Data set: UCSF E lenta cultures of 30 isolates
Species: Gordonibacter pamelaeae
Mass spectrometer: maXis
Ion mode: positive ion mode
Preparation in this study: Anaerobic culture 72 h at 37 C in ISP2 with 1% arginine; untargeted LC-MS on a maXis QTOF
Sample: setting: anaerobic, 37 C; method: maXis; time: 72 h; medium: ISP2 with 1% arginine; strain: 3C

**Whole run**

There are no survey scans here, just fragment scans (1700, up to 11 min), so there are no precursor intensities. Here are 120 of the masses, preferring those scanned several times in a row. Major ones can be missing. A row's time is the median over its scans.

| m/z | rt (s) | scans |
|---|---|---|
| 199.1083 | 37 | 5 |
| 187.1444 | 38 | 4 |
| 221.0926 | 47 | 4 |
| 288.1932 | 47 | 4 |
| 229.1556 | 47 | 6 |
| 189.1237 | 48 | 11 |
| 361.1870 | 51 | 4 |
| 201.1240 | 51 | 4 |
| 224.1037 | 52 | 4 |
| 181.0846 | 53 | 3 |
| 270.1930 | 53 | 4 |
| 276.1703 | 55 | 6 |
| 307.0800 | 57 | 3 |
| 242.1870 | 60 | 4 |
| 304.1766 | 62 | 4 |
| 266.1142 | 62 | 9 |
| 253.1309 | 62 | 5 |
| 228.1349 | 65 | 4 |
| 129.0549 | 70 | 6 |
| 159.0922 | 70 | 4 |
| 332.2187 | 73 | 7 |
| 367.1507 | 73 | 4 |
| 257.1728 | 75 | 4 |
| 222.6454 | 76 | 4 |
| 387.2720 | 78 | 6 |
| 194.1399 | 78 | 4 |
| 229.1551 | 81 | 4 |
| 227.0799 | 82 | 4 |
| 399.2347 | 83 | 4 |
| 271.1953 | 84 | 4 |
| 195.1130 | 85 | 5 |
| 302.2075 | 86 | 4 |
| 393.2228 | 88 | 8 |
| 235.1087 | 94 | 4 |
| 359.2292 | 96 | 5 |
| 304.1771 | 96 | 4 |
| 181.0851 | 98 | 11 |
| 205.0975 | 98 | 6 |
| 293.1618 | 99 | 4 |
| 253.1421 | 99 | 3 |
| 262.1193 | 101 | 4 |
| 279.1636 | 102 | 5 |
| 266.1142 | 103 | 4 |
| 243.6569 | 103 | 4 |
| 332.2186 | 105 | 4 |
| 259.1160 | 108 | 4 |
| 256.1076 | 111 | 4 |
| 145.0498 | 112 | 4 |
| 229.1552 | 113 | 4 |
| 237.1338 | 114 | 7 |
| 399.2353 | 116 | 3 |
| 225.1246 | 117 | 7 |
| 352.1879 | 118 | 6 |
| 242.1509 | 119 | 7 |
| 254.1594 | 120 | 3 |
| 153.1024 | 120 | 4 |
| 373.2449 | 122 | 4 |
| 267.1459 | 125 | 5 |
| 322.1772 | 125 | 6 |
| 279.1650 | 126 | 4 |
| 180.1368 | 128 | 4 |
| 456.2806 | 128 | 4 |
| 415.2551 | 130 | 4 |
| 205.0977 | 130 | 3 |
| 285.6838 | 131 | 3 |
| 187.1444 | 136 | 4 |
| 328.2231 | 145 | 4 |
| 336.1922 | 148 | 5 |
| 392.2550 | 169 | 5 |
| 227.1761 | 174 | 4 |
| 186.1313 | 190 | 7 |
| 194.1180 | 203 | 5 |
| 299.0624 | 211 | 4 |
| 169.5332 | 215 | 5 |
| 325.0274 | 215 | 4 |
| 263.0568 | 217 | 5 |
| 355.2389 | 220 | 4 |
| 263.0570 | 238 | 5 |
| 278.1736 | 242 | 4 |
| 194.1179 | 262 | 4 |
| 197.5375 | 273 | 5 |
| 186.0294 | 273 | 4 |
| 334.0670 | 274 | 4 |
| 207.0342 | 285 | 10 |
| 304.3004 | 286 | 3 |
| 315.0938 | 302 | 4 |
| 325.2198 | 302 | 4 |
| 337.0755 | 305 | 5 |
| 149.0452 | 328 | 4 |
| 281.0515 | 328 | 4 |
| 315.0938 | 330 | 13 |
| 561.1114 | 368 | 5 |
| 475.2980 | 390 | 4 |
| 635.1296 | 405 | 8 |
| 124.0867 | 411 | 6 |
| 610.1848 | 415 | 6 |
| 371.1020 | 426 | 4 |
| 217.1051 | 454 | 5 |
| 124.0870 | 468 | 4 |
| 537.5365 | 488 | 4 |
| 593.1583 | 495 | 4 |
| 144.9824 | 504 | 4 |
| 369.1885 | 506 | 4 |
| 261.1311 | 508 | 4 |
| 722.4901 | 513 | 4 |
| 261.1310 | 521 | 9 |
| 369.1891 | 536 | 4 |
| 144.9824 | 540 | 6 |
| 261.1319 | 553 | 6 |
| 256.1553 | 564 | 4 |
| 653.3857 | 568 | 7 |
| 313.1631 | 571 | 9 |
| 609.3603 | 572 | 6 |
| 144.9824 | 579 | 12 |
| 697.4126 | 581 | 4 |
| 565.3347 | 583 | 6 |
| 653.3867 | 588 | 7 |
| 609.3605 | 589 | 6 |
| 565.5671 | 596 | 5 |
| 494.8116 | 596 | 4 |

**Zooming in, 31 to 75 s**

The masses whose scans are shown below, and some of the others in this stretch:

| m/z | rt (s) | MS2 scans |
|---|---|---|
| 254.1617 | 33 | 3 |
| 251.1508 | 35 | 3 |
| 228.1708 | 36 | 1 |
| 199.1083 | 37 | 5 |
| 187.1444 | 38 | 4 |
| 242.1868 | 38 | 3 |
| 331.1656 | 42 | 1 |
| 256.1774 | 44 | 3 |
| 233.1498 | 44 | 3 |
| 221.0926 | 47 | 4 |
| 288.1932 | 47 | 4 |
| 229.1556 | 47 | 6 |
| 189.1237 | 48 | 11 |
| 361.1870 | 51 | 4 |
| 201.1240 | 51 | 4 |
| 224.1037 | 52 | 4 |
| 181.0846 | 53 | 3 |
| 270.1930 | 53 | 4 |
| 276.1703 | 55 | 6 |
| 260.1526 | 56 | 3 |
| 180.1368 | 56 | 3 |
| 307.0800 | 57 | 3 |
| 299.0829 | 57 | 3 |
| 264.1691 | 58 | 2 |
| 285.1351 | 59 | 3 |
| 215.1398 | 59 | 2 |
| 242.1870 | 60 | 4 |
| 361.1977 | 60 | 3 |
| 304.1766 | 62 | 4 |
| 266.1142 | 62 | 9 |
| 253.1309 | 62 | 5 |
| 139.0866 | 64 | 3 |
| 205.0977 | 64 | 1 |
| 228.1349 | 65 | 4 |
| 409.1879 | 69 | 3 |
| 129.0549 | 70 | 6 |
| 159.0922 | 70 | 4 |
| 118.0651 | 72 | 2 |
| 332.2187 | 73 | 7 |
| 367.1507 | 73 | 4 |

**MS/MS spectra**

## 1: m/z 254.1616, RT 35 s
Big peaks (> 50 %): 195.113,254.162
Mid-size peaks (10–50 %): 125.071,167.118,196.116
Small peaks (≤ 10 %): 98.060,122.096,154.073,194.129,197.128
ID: The ion is C11H20N5O2+. Likely class: Carboxylic acids and derivatives.
Annotated peaks: 98.060 = C5H8NO+ (C6H12N4O lost); 125.071 = C6H9N2O+ (C5H11N3O lost); 167.118 = C9H15N2O+ (C2H5N3O lost); 194.129 = C10H16N3O+ (CH4N2O lost); 195.113 = C10H15N2O2+ (CH5N3 lost); 254.162 = C11H20N5O2+ (precursor)

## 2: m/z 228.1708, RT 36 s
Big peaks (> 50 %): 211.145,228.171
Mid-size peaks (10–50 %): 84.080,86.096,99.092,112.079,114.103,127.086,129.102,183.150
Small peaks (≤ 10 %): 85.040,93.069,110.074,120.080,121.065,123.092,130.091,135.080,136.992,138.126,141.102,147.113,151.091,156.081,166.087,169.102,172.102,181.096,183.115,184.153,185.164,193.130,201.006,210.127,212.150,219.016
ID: Ion C11H22N3O2+, likely [M+H]+ of C11H21N3O2; structure open.
Chance of each structure for C11H21N3O2 [M+H]+: CC(C)CC1NC(=O)C(CCCN)NC1=O (in silico): 0.06; 3-(4-aminobutyl)-6-propan-2-ylpiperazine-2,5-dione, CC(C)C1NC(=O)C(CCCCN)NC1=O (in silico): 0.04; other: 0.90
Annotated peaks: 84.080 = C5H10N+ (C6H12N2O2 lost); 85.040 = C3H5N2O+ (C8H17NO lost); 86.096 = C5H12N+ (C6H10N2O2 lost); 99.092 = C5H11N2+ (C6H11NO2 lost); 114.103 = C5H12N3+ (C6H10O2 lost); 120.080 = C8H10N+; 121.065 = C8H9O+; 123.092 = C7H11N2+ (C4H11NO2 lost); 127.086 = C6H11N2O+ (C5H11NO lost); 129.102 = C6H13N2O+ (C5H9NO lost); 135.080 = C9H11O+; 141.102 = C7H13N2O+ (C4H9NO lost); 147.113 = C6H15N2O2+ (C5H7N lost); 183.150 = C10H19N2O+ (CH3NO lost); 185.164 = C10H21N2O+ (HNCO lost); 211.145 = C11H19N2O2+ (NH3 lost); 228.171 = C11H22N3O2+ (precursor)

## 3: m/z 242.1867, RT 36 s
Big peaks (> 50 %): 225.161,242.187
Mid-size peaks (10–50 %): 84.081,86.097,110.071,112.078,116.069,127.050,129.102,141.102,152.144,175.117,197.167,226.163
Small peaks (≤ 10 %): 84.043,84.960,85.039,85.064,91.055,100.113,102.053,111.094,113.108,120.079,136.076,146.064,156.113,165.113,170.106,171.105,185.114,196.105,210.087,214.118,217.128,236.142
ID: Best ion formula, uncertain: C12H24N3O2+.
Chance of each structure: H-Lys-Leu-OH, CC(C)CC(NC(=O)C(N)CCCCN)C(=O)O as [M+H-H2O]+: 0.28; 3-(4-aminobutyl)-6-(2-methylpropyl)piperazine-2,5-dione, CC(C)CC1NC(=O)C(CCCCN)NC1=O as [M+H]+: 0.06; other: 0.66
Annotated peaks: 84.081 = C5H10N+ (C7H14N2O2 lost); 85.039 = C3H5N2O+ (C9H19NO lost); 85.064 = C5H9O+ (C7H15N3O lost); 86.097 = C5H12N+ (C7H12N2O2 lost); 91.055 = C7H7+; 100.113 = C6H14N+ (C6H10N2O2 lost); 110.071 = C5H8N3+ (C7H16O2 lost); 113.108 = C6H13N2+ (C6H11NO2 lost); 127.050 = C5H7N2O2+ (C7H17N lost); 129.102 = C6H13N2O+ (C6H11NO lost); 141.102 = C7H13N2O+ (C5H11NO lost); 152.144 = C10H18N+ (C2H6N2O2 lost); 156.113 = C7H14N3O+ (C5H10O lost); 225.161 = C12H21N2O2+ (NH3 lost); 242.187 = C12H24N3O2+ (precursor)

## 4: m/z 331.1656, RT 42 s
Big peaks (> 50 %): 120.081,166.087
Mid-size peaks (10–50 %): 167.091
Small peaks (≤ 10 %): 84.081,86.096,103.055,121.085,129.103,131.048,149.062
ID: The ion is C18H23N2O4+. Likely class: Carboxylic acids and derivatives.
Annotated peaks: 84.081 = C5H10N+; 103.055 = C8H7+; 120.081 = C8H10N+; 166.087 = C9H12NO2+ (C9H11NO2 lost)

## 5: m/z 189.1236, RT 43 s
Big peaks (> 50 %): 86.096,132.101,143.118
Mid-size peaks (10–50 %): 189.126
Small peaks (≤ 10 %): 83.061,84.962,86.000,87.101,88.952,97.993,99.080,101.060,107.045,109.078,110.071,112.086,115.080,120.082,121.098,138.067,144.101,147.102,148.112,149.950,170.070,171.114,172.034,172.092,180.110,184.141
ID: The ion is C8H17N2O3+. Likely class: Carboxylic acids and derivatives. A better scan would help confirm this.
Annotated peaks: 83.061 = C4H7N2+ (C4H10O3 lost); 86.096 = C5H12N+ (C3H5NO3 lost); 99.080 = C6H11O+ (C2H6N2O2 lost); 143.118 = C7H15N2O+ (CH2O2 lost); 144.101 = C7H14NO2+ (CH3NO lost); 189.126 = C8H17N2O3+ (precursor)

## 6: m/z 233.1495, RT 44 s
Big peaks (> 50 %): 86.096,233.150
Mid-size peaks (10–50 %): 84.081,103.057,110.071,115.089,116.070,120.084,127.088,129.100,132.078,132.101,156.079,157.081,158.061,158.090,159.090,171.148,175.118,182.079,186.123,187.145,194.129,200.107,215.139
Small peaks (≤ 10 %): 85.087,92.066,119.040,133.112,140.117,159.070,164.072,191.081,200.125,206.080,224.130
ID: Ion C10H21N2O4+, likely [M+H]+ of C10H20N2O4; structure open. Likely class: Carboxylic acids and derivatives.
Annotated peaks: 84.081 = C5H10N+ (C5H11NO4 lost); 86.096 = C5H12N+ (C5H9NO4 lost); 116.070 = C5H10NO2+ (C5H11NO2 lost); 127.088 = C6H11N2O+ (C4H10O3 lost); 187.145 = C9H19N2O2+ (CH2O2 lost); 215.139 = C10H19N2O3+ (H2O lost); 233.150 = C10H21N2O4+ (precursor)

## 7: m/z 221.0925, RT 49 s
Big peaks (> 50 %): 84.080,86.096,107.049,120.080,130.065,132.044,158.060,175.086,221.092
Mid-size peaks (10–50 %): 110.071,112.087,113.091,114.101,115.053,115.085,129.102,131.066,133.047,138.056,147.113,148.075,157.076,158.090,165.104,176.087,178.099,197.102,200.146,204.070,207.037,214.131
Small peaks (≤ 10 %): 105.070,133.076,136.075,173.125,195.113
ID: Ion C11H13N2O3+, likely [M+H]+ of C11H12N2O3; structure open.
Annotated peaks: 84.080 = C5H10N+ (C6H3NO3 lost); 105.070 = C8H9+ (C3H4N2O3 lost); 107.049 = C7H7O+ (C4H6N2O2 lost); 120.080 = C8H10N+ (C3H3NO3 lost); 130.065 = C9H8N+ (C2H5NO3 lost); 132.044 = C8H6NO+ (C3H7NO2 lost); 133.076 = C8H9N2+ (C3H4O3 lost); 148.075 = C9H10NO+ (C2H3NO2 lost); 157.076 = C10H9N2+ (CH2O2 + H2O lost); 158.060 = C10H8NO+ (CH5NO2 lost); 175.086 = C10H11N2O+ (CH2O2 lost); 221.092 = C11H13N2O3+ (precursor)

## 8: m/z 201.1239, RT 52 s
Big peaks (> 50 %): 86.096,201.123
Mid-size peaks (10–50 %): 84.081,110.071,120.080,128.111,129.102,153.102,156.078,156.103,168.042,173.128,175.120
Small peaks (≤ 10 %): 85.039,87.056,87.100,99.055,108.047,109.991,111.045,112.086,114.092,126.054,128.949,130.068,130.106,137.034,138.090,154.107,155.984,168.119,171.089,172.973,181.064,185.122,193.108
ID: Ion C9H17N2O3+, likely [M+H]+ of C9H16N2O3; structure open. Likely class: Carboxylic acids and derivatives.
Annotated peaks: 84.081 = C5H10N+ (C4H7NO3 lost); 85.039 = C3H5N2O+ (C6H12O2 lost); 86.096 = C5H12N+ (C4H5NO3 lost); 87.056 = C3H7N2O+ (C6H10O2 lost); 99.055 = C4H7N2O+ (C5H10O2 lost); 111.045 = C6H7O2+ (C3H10N2O lost); 114.092 = C6H12NO+ (C3H5NO2 lost); 120.080 = C8H10N+; 129.102 = C6H13N2O+ (C3H4O2 lost); 153.102 = C8H13N2O+ (CH4O2 lost); 156.103 = C8H14NO2+ (CH3NO lost); 173.128 = C8H17N2O2+ (CO lost); 201.123 = C9H17N2O3+ (precursor)

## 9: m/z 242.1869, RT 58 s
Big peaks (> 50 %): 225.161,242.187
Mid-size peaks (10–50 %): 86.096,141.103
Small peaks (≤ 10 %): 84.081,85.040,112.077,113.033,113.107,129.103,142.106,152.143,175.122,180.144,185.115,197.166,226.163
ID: Ion C12H24N3O2+, likely [M+H]+ of C12H23N3O2; structure open.
Chance of each structure for C12H23N3O2 [M+H]+: 3-(4-aminobutyl)-6-(2-methylpropyl)piperazine-2,5-dione, CC(C)CC1NC(=O)C(CCCCN)NC1=O: 0.40; 3-(4-aminobutyl)-6-[(2S)-butan-2-yl]piperazine-2,5-dione, CCC(C)C1NC(=O)C(CCCCN)NC1=O (in silico): 0.10; other: 0.50
Annotated peaks: 84.081 = C5H10N+ (C7H14N2O2 lost); 85.040 = C3H5N2O+ (C9H19NO lost); 86.096 = C5H12N+ (C7H12N2O2 lost); 112.077 = C6H10NO+ (C6H14N2O lost); 113.107 = C6H13N2+ (C6H11NO2 lost); 129.103 = C6H13N2O+ (C6H11NO lost); 141.103 = C7H13N2O+ (C5H11NO lost); 152.143 = C10H18N+ (C2H6N2O2 lost); 197.166 = C11H21N2O+ (CH3NO lost); 225.161 = C12H21N2O2+ (NH3 lost); 242.187 = C12H24N3O2+ (precursor)

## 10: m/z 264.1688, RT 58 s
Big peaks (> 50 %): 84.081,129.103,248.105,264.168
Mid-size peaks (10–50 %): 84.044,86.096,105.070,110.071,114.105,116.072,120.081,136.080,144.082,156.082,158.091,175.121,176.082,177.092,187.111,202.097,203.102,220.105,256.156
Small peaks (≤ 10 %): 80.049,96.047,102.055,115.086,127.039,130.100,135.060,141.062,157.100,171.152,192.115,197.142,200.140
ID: Elutes with scan 9, and the two masses fit one molecule, C12H23N3O2, as [M+H]+ there and [M+Na]+ here. That would make the ion C12H23N3NaO2+.
Annotated peaks: 80.049 = C5H6N+ (C7H17N2NaO2 lost); 84.044 = C4H6NO+ (C8H17N2NaO lost); 84.081 = C5H10N+ (C7H13N2NaO2 lost); 86.096 = C5H12N+ (C7H11N2NaO2 lost); 102.055 = C4H8NO2+ (C8H15N2Na lost); 105.070 = C8H9+; 120.081 = C8H10N+; 129.103 = C6H13N2O+ (C6H10NNaO lost); 144.082 = C10H10N+; 158.091 = C4H13N3NaO2+ (C8H10 lost); 175.121 = C9H16N2Na+ (C3H7NO2 lost); 200.140 = C9H18N3O2+ (C3H5Na lost); 220.105 = C9H15N3NaO2+ (C3H8 lost); 264.168 = C12H23N3NaO2+ (precursor)

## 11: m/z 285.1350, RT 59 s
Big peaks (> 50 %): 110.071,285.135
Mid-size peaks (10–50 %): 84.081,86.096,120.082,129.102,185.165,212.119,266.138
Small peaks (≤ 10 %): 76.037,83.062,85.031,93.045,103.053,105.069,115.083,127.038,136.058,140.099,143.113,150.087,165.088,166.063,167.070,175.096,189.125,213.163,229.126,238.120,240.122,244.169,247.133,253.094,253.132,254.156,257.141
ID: Tentatively CYCLO(-HIS-PHE), O=C1NC(Cc2cnc[nH]2)C(=O)NC1Cc1ccccc1 or a related isomer (C15H16N4O2, [M+H]+). Likely class: Carboxylic acids and derivatives. A better scan would help confirm this.
Annotated peaks: 84.081 = C5H10N+; 86.096 = C5H12N+ (C10H5N3O2 lost); 93.045 = C5H5N2+ (C10H12N2O2 lost); 105.069 = C8H9+ (C7H8N4O2 lost); 110.071 = C5H8N3+ (C10H9NO2 lost); 120.082 = C8H10N+ (C7H7N3O2 lost); 212.119 = C13H14N3+ (C2H3NO2 lost); 238.120 = C14H14N4+•; 257.141 = C14H17N4O+ (CO lost); 285.135 = C15H17N4O2+ (precursor)

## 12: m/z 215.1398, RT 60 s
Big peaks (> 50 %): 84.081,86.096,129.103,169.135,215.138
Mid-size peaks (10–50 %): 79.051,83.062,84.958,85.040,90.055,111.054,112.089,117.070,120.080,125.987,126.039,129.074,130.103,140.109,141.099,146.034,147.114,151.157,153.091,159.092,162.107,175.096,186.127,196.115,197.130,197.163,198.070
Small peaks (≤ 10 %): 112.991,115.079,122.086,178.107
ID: Ion C10H19N2O3+, likely [M+H]+ of C10H18N2O3; structure open.
Annotated peaks: 83.062 = C4H7N2+ (C6H12O3 lost); 84.081 = C5H10N+ (C5H9NO3 lost); 85.040 = C3H5N2O+ (C7H14O2 lost); 86.096 = C5H12N+ (C5H7NO3 lost); 90.055 = C3H8NO2+ (C7H11NO lost); 117.070 = C9H9+; 120.080 = C8H10N+; 129.103 = C6H13N2O+ (C4H6O2 lost); 153.091 = C9H13O2+ (CH6N2O lost); 169.135 = C9H17N2O+ (CH2O2 lost); 197.130 = C10H17N2O2+ (H2O lost); 215.138 = C10H19N2O3+ (precursor)

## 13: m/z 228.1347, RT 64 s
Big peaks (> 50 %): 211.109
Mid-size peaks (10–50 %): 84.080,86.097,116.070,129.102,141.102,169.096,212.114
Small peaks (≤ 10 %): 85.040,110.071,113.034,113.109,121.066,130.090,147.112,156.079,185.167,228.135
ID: Ion C10H18N3O3+, likely [M+H]+ of C10H17N3O3; structure open. Likely class: Carboxylic acids and derivatives.
Chance of each structure for C10H17N3O3 [M+H]+: CC(C)CC1NC(=O)C(CC(N)=O)NC1=O: 0.30; Cordycedipeptide A, CCC(C)C1NC(=O)C(CC(N)=O)NC1=O: 0.12; other: 0.58
Annotated peaks: 84.080 = C5H10N+ (C5H8N2O3 lost); 86.097 = C5H12N+ (C5H6N2O3 lost); 110.071 = C5H8N3+ (C5H10O3 lost); 116.070 = C5H10NO2+ (C5H8N2O lost); 129.102 = C6H13N2O+ (C4H5NO2 lost); 141.102 = C7H13N2O+ (C3H5NO2 lost); 147.112 = C6H15N2O2+ (C4H3NO lost); 169.096 = C8H13N2O2+ (C2H5NO lost); 211.109 = C10H15N2O3+ (NH3 lost); 228.135 = C10H18N3O3+ (precursor)

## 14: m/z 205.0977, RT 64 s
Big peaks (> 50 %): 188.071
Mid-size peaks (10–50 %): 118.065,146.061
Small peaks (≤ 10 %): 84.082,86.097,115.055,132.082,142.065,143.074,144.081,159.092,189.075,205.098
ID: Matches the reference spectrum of Tryptophan. Formula C11H12N2O2, ion [M+H]+, structure NC(Cc1c[nH]c2ccccc12)C(=O)O. Ambiguous: O=C(O)CNCc1c[nH]c2ccccc12 fits too. Belongs to Organoheterocyclic compounds / Indoles and derivatives.
Annotated peaks: 115.055 = C9H7+ (C2H6N2O2 lost); 118.065 = C8H8N+ (C3H5NO2 lost); 142.065 = C10H8N+ (CH5NO2 lost); 144.081 = C10H10N+ (CH3NO2 lost); 146.061 = C9H8NO+ (C2H5NO lost); 159.092 = C10H11N2+ (CH2O2 lost); 188.071 = C11H10NO2+ (NH3 lost); 205.098 = C11H13N2O2+ (precursor)

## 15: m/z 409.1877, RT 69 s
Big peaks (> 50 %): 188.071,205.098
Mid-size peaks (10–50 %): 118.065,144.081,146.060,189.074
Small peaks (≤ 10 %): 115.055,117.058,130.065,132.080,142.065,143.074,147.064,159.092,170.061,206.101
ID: Comes out with scan 14, and the two masses fit one molecule, C11H12N2O2, as [M+H]+ there and [2M+H]+ here. The ion is then C22H25N4O4+.
Annotated peaks: 118.065 = C8H8N+; 132.080 = C9H10N+; 142.065 = C10H8N+; 144.081 = C10H10N+; 146.060 = C9H8NO+; 159.092 = C10H11N2+; 170.061 = C11H8NO+; 188.071 = C11H10NO2+; 205.098 = C11H13N2O2+

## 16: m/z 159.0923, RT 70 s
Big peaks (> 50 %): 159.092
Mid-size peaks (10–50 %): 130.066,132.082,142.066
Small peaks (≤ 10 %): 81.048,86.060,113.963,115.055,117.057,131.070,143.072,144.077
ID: Ion C10H11N2+, likely [M+H]+ of C10H10N2; structure open.
Chance of each structure for C10H10N2 [M+H]+: 1,2,3,4-tetrahydropyrrolo[2,3-b]indole, c1ccc2c3c([nH]c2c1)NCC3: 0.29; 4-(1H-pyridin-4-ylidene)-1H-pyridine, C1=CC(=C2C=CNC=C2)C=CN1: 0.07; 3-(aziridin-2-yl)-1H-indole, c1ccc2c(C3CN3)c[nH]c2c1: 0.05; 1,2,3,4-tetrahydropyrrolo[3,4-b]indole, c1ccc2c3c([nH]c2c1)CNC3: 0.05; 2-(1H-indol-3-yl)ethanimine, N=CCc1c[nH]c2ccccc12: 0.04; other: 0.50
Annotated peaks: 115.055 = C9H7+ (CH4N2 lost); 117.057 = C8H7N+•; 130.066 = C9H8N+ (CH3N lost); 132.082 = C9H10N+ (HCN lost); 142.066 = C10H8N+ (NH3 lost); 159.092 = C10H11N2+ (precursor)

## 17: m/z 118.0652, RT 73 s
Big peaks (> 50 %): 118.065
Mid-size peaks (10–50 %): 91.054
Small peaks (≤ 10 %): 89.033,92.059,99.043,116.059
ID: The ion is C8H8N+.
Annotated peaks: 91.054 = C7H7+ (HCN lost)

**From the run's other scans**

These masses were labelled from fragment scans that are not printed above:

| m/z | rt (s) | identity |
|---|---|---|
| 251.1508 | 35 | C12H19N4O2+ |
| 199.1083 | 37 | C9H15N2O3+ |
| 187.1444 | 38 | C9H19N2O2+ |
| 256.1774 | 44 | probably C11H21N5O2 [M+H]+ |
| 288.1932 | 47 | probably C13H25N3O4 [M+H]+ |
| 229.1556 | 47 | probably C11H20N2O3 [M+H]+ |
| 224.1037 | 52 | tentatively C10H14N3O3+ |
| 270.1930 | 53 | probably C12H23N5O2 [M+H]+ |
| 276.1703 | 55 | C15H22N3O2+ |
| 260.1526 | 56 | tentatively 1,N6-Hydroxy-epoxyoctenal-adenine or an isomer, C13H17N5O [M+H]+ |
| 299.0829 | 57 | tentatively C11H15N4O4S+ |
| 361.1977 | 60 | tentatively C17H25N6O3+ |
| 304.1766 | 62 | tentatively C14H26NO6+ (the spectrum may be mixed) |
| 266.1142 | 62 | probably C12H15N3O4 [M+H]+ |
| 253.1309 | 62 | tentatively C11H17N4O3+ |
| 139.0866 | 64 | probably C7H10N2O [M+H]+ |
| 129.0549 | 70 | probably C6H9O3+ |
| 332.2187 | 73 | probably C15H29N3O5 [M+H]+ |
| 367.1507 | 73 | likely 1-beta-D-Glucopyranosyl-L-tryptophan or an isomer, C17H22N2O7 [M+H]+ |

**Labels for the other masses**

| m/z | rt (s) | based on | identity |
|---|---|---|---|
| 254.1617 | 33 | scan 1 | C11H20N5O2+ |
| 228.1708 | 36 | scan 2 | probably C11H21N3O2 [M+H]+ |
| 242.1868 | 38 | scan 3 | tentatively C12H24N3O2+ |
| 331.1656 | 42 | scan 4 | C18H23N2O4+ |
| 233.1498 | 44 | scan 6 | probably C10H20N2O4 [M+H]+ |
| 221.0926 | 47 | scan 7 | probably C11H12N2O3 [M+H]+ |
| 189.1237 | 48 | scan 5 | probably C8H17N2O3+ |
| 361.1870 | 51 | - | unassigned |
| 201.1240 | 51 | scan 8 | probably C9H16N2O3 [M+H]+ |
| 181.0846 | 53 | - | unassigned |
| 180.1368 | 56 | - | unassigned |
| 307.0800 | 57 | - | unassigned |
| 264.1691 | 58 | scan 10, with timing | probably [M+Na]+ of the molecule that gives 242.1870 (C12H23N3O2) |
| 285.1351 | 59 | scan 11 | tentatively CYCLO(-HIS-PHE) or an isomer, C15H16N4O2 [M+H]+ |
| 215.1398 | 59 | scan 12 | probably C10H18N2O3 [M+H]+ |
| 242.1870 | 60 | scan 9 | probably C12H23N3O2 [M+H]+ |
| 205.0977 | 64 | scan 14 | putatively Tryptophan or an isomer, C11H12N2O2 [M+H]+ |
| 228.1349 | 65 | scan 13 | probably C10H17N3O3 [M+H]+ |
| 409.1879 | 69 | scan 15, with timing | probably [2M+H]+ of the molecule that gives 205.0977 (putatively Tryptophan or an isomer) |
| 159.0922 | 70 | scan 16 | probably C10H10N2 [M+H]+ |
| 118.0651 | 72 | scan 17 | C8H8N+ |

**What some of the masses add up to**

- At 60 s, 2 masses probably come from one molecule, C12H23N3O2: 242.1870 [M+H]+ and 264.1691 [M+Na]+.
- At 64 s, 2 masses probably come from one molecule, putatively Tryptophan or an isomer (C11H12N2O2): 205.0977 [M+H]+ and 409.1879 [2M+H]+.